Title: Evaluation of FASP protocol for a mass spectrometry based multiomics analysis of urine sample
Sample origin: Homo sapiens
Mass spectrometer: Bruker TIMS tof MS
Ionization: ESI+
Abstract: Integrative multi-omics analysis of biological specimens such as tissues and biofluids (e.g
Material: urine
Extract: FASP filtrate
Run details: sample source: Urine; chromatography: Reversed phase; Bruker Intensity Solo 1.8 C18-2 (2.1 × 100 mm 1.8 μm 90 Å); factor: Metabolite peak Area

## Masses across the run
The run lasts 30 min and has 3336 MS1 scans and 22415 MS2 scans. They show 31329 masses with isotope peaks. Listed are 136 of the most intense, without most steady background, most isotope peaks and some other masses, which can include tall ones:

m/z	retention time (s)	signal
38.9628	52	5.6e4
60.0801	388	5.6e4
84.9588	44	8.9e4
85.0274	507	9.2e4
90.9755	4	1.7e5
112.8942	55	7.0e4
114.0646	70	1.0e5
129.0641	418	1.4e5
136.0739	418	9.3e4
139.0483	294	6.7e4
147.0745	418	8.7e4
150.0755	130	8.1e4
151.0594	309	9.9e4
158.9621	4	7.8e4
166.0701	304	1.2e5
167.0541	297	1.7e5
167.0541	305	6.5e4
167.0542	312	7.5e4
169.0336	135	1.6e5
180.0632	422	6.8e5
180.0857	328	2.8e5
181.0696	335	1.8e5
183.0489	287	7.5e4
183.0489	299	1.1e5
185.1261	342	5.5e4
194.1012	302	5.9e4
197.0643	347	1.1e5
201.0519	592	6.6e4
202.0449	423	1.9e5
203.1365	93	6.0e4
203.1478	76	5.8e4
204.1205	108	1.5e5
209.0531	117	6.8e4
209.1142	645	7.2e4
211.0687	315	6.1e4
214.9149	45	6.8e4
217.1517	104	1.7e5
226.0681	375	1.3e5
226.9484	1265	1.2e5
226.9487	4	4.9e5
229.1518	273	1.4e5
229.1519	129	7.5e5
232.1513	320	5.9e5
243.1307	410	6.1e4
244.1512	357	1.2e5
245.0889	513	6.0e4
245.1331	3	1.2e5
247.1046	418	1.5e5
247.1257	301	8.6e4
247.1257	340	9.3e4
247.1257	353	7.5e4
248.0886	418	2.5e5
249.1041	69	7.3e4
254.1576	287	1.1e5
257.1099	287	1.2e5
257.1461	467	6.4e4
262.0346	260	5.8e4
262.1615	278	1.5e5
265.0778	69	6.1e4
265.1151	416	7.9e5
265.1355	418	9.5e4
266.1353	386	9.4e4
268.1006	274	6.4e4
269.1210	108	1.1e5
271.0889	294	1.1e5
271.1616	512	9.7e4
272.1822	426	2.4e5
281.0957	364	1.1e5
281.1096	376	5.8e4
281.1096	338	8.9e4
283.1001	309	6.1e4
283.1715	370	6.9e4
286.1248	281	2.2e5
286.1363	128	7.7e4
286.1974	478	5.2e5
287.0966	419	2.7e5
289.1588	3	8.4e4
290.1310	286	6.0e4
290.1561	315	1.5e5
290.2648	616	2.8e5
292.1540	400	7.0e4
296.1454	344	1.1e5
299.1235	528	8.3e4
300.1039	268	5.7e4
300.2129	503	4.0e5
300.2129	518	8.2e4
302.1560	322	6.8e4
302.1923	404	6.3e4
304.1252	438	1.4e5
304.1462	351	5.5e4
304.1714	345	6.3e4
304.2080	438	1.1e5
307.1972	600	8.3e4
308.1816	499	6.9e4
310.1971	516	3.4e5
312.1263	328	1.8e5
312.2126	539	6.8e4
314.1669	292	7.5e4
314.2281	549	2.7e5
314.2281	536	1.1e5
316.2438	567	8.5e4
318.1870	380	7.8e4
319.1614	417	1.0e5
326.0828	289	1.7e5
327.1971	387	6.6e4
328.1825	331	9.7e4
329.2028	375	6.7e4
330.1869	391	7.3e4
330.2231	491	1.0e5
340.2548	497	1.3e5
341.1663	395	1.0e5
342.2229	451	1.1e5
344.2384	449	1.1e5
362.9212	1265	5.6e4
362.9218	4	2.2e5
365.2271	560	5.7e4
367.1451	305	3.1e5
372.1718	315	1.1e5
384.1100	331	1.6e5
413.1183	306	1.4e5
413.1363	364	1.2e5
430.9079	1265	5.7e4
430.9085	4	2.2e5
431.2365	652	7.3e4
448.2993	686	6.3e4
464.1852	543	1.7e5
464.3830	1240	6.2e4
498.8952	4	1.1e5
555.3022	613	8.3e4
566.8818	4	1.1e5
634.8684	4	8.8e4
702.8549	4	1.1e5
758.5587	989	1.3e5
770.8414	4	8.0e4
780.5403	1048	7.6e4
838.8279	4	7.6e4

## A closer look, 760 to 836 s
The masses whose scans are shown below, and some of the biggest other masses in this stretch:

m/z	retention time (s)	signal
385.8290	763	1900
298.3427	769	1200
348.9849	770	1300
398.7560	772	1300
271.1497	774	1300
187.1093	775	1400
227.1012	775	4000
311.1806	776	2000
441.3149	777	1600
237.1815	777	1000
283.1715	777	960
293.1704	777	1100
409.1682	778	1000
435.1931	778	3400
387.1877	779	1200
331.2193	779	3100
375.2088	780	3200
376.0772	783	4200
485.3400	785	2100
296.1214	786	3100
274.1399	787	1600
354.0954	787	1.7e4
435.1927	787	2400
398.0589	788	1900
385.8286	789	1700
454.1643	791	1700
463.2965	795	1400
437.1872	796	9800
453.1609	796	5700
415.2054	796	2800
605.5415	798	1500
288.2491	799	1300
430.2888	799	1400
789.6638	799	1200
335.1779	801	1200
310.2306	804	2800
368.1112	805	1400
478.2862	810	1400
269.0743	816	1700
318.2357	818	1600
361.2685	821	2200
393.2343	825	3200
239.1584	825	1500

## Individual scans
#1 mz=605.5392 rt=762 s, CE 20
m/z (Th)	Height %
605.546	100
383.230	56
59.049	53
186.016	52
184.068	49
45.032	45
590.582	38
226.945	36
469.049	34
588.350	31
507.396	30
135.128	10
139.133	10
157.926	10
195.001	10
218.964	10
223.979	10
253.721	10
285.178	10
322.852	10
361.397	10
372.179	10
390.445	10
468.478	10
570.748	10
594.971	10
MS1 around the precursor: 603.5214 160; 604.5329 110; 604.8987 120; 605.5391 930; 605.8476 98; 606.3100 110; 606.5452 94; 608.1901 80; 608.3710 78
Small ions: 59.049 C3H7O+, 45.032 C2H5O+.

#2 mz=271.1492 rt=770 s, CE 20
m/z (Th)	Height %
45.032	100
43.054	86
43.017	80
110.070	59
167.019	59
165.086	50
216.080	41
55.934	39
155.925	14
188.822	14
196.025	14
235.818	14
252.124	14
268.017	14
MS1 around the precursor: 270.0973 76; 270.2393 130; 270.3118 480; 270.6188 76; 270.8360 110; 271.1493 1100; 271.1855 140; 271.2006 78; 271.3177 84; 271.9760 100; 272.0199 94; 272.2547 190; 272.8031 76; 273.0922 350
Small ions: 45.032 C2H5O+, 43.054 C3H7+, 43.017 C2H3O+.

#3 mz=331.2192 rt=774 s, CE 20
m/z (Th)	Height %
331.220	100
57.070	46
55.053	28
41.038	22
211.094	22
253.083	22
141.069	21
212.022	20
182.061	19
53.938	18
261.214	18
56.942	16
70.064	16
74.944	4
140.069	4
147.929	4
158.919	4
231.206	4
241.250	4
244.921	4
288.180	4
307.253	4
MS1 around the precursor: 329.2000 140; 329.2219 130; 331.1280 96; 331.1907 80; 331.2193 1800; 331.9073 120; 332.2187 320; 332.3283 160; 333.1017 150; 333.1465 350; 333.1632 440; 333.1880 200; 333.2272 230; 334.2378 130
Small ions: 70.064 C4H8N+, 57.070 C4H9+, 55.053 C4H7+, 41.038 C3H5+. Tentative formulas, best first: C16H31N2O5+, score 0.08.

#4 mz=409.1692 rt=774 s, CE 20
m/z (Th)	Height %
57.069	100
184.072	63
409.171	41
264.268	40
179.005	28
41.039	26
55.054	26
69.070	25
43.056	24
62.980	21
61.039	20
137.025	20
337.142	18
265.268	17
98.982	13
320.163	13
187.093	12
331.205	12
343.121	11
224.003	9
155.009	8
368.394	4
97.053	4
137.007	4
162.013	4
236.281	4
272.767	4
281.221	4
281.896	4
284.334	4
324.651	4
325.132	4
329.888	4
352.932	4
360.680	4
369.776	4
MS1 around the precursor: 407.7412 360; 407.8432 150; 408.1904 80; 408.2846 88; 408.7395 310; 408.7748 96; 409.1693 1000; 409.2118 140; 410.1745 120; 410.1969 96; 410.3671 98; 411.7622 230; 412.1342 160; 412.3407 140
Small ions: 69.070 C5H9+, 57.069 C4H9+, 55.054 C4H7+, 43.056 C3H7+, 41.039 C3H5+.

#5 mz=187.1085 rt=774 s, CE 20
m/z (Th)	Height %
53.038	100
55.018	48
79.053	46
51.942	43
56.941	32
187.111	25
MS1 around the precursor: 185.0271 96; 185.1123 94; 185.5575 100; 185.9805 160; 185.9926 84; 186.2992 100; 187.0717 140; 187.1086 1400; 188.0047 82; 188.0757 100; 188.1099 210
Likely formula C13H14O ([M+H]+, ion C13H15O+). A better scan would help confirm this. Estimated probability 0.74.
Chance of each structure:
  3-Hexenyl benzoate, CCC=CCCOC(=O)c1ccccc1 as [M+H-H2O]+ 0.05
  tetracyclo[6.2.1.13,6.02,7]dodeca-4,9-diene-4-carbaldehyde, O=CC1=CC2CC1C1C3C=CC(C3)C21 as [M+H]+ 0.05
  di(cyclohexa-2,4-dien-1-yl)methanone, O=C(C1C=CC=CC1)C1C=CC=CC1 as [M+H]+ 0.03
  none of these 0.87
Peak assignments:
  187.111: C13H15O+ (precursor)
  79.053: C6H7+
  55.018: C3H3O+
  53.038: C4H5+

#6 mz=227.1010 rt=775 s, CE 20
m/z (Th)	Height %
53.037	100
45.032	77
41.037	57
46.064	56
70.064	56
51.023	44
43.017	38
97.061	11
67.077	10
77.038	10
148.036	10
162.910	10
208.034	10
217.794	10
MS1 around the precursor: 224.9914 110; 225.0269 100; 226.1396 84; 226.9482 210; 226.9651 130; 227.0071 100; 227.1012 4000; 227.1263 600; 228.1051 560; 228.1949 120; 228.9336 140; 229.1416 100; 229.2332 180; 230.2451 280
Tentative formulas, best first: C10H15N2O4+, score 0.72. The first would be C10H14N2O4 as [M+H]+. Assuming C10H15N2O4+: assigned product ions: 77.038 C6H5+, 70.064 C4H8N+, 53.037 C4H5+, 51.023 C4H3+, 46.064 C2H8N+, 45.032 C2H5O+, 43.017 C2H3O+, 41.037 C3H5+.

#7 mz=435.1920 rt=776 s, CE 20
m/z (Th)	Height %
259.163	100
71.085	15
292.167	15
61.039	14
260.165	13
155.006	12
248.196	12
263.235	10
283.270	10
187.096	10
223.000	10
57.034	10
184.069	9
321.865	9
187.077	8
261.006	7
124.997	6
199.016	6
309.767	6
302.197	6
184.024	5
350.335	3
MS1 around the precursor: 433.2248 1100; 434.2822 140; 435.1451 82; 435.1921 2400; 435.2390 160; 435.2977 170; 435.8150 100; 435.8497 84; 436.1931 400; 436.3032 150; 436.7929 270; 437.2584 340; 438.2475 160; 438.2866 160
Ion formula probably C21H32NaO8+. A better scan would help confirm this. Estimated probability 0.77.
Peak assignments:
  259.163: C15H24NaO2+
  187.096: C9H15O4+
  71.085: C5H11+
  57.034: C3H5O+

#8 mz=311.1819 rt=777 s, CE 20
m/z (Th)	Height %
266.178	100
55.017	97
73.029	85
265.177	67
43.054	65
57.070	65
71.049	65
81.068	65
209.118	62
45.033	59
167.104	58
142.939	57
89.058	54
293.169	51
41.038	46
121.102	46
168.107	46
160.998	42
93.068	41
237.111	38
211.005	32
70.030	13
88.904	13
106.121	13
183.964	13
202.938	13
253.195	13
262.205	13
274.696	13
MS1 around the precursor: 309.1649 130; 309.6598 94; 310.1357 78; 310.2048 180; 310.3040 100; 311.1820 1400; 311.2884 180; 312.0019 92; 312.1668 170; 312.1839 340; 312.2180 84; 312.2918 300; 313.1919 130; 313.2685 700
Ion formula probably C17H27O5+. A better scan would help confirm this. Estimated probability 0.71.
Peak assignments:
  265.177: C16H25O3+ loss of CH2O2
  237.111: C13H17O4+ loss of C4H10O
  209.118: C12H17O3+
  121.102: C9H13+
  93.068: C7H9+
  81.068: C6H9+
  73.029: C3H5O2+
  71.049: C4H7O+
  57.070: C4H9+
  55.017: C3H3O+
  45.033: C2H5O+
  43.054: C3H7+
  41.038: C3H5+

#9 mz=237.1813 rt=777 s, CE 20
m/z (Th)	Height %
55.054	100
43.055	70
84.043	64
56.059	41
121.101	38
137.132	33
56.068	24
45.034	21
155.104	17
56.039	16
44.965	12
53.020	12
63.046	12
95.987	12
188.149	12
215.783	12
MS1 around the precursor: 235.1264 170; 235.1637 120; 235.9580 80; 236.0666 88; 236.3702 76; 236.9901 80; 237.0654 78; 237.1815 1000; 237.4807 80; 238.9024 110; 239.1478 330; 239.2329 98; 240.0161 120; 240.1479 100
Likely formula C15H24O2 ([M+H]+, ion C15H25O2+). A better scan would help confirm this. Estimated probability 0.80.
Chance of each structure for C15H24O2 [M+H]+:
  Geranyl tiglate, CC=C(C)C(=O)OCC=C(C)CCC=C(C)C 0.42
  none of these 0.58
Peak assignments:
  155.104: C9H15O2+ loss of C6H10
  137.132: C10H17+
  121.101: C9H13+
  55.054: C4H7+
  45.034: C2H5O+
  43.055: C3H7+

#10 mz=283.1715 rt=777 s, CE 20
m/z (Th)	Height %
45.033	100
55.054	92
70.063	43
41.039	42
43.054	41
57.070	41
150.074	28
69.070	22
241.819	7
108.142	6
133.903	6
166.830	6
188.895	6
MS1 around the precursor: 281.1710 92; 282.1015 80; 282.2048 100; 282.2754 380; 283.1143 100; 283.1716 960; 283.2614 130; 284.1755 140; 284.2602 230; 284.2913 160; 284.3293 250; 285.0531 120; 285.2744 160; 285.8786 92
Small ions: 70.063 C4H8N+, 69.070 C5H9+, 57.070 C4H9+, 55.054 C4H7+, 45.033 C2H5O+, 43.054 C3H7+, 41.039 C3H5+.

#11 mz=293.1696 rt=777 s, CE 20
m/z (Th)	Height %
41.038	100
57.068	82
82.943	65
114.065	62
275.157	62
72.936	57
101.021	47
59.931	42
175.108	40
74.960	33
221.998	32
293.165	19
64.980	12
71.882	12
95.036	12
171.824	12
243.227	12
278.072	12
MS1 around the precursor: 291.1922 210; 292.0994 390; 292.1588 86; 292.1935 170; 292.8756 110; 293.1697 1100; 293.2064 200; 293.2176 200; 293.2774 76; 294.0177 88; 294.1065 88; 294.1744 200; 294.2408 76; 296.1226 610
Neutral losses: H2O to 275.157. Small ions: 57.068 C4H9+, 41.038 C3H5+.

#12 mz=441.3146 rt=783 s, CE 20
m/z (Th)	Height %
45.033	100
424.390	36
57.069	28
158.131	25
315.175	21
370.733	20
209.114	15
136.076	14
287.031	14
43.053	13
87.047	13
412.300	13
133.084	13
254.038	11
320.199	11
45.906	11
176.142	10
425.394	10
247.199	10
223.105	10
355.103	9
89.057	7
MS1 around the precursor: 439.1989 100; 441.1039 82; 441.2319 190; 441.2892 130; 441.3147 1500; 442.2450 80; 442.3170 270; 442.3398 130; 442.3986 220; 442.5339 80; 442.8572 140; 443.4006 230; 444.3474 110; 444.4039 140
Ion formula probably C25H45O6+. A better scan would help confirm this. Estimated probability 0.72.
Chance of each structure for C25H44O6 [M+H]+:
  CCCCCCCCCc1ccc(OCCOCCOCCOCCOCCO)cc1 0.28
  CCCCCCCCCc1ccccc1OCCOCCOCCOCCOCCO 0.05
  none of these 0.67
Peak assignments:
  315.175: C16H27O6+
  209.114: C12H17O3+
  57.069: C4H9+
  45.033: C2H5O+
  43.053: C3H7+

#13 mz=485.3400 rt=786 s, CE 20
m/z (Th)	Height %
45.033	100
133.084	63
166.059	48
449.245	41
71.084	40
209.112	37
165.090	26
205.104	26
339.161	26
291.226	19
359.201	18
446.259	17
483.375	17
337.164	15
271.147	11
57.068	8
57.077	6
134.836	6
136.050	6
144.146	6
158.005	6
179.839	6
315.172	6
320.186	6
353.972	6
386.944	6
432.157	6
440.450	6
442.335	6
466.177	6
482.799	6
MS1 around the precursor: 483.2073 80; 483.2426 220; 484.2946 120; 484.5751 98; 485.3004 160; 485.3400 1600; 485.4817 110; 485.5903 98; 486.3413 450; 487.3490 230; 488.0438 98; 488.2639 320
Ion formula probably C27H49O7+. A better scan would help confirm this. Estimated probability 0.76.
Peak assignments:
  359.201: C18H31O7+
  205.104: C9H17O5+
  165.090: C10H13O2+
  71.084: C5H11+
  57.068: C4H9+
  45.033: C2H5O+

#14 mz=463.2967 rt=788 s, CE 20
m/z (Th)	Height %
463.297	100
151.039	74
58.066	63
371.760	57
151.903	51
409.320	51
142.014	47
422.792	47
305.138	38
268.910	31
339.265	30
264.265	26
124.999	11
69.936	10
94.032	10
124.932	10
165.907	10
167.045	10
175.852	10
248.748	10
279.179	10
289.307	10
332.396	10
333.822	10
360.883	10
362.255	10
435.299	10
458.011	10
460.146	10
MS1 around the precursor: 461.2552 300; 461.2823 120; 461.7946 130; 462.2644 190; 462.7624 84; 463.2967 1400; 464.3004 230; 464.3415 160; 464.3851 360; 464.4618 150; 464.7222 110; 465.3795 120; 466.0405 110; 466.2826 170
Ion formula probably C25H44NaO6+. This ion alone may not settle the call.

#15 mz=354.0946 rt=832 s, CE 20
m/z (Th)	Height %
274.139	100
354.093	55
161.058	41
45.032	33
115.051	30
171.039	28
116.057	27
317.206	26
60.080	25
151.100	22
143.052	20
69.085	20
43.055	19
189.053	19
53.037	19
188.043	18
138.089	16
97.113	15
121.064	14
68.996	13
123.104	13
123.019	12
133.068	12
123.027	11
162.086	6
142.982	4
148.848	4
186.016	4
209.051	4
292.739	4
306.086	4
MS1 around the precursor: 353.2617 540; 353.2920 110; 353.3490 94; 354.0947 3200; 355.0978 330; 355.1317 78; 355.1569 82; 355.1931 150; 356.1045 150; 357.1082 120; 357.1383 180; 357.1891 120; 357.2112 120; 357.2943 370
Neutral losses: SO3 to 274.139. Small ions: 60.080 C3H10N+, 45.032 C2H5O+, 43.055 C3H7+. Tentative formulas, best first: C11H20N3O8S+, score 0.27.

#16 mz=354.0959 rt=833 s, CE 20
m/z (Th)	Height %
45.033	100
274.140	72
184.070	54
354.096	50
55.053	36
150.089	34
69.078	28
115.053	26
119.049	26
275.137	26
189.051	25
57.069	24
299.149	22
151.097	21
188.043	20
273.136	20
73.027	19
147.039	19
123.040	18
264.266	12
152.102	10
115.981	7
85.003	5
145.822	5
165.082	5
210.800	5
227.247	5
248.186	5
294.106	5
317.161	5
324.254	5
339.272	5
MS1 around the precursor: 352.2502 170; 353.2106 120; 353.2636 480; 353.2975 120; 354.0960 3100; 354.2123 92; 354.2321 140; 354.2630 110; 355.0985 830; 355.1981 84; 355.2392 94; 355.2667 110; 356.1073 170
Neutral losses: SO3 to 274.140. Small ions: 73.027 C3H5O2+, 57.069 C4H9+, 55.053 C4H7+, 45.033 C2H5O+.

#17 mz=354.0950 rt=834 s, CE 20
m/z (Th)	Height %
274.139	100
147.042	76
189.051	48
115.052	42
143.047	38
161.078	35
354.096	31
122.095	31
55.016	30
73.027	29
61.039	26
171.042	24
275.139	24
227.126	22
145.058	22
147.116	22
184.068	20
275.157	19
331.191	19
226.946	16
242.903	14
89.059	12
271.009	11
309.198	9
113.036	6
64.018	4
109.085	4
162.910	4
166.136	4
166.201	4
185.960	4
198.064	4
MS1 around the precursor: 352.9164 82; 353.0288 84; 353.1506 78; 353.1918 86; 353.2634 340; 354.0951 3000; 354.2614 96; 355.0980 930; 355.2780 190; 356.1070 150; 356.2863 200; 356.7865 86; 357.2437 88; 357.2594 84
The ion is C16H20NO6S+. A better scan would help confirm this. Much of the strong signal is not assigned to this ion.

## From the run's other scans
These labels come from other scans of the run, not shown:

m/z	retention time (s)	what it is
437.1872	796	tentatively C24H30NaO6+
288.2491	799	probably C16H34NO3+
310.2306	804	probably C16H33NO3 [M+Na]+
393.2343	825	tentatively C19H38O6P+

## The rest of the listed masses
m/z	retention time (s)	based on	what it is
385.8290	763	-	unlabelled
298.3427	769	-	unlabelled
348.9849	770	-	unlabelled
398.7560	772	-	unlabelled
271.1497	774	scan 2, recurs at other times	unlabelled (perhaps background, or a peak's tail)
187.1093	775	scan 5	probably C13H14O [M+H]+
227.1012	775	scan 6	unlabelled
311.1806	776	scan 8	tentatively C17H27O5+
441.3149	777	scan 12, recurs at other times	tentatively C25H45O6+ (perhaps background, or a peak's tail)
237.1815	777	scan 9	probably C15H24O2 [M+H]+
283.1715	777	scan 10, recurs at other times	unlabelled (perhaps background, or a peak's tail)
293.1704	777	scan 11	unlabelled
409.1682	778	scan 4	unlabelled
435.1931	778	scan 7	tentatively C21H32NaO8+
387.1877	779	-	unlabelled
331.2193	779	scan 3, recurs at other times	unlabelled (perhaps background, or a peak's tail)
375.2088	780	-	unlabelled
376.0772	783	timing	probably [M+Na]+ of the molecule that gives 354.0954 (C16H19NO6S)
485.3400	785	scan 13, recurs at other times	tentatively C27H49O7+ (perhaps background, or a peak's tail)
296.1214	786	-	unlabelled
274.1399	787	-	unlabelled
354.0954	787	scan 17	probably C16H20NO6S+ (the spectrum may be mixed), which with 376.0772 and 398.0589 fits [M+H]+ of C16H19NO6S
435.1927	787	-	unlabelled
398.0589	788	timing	probably [M+2Na-H]+ of the molecule that gives 354.0954 (C16H19NO6S)
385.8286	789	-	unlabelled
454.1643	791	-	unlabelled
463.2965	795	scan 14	tentatively C25H44NaO6+
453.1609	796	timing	probably [M+K]+ of the molecule that gives 437.1872 (tentatively C24H30O6)
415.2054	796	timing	probably [M+H]+ of the molecule that gives 437.1872 (tentatively C24H30O6)
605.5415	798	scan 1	unlabelled
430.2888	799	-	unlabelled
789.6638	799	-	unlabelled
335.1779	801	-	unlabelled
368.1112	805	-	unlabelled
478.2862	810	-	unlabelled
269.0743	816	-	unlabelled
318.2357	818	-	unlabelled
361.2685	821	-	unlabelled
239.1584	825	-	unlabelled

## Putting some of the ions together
- At 787 s, 3 masses probably come from one molecule, C16H19NO6S: 354.0954 [M+H]+, 376.0772 [M+Na]+ and 398.0589 [M+2Na-H]+.
- At 796 s, 3 masses probably come from one molecule, C24H30O6: 437.1872 [M+Na]+, 415.2054 [M+H]+ and 453.1609 [M+K]+.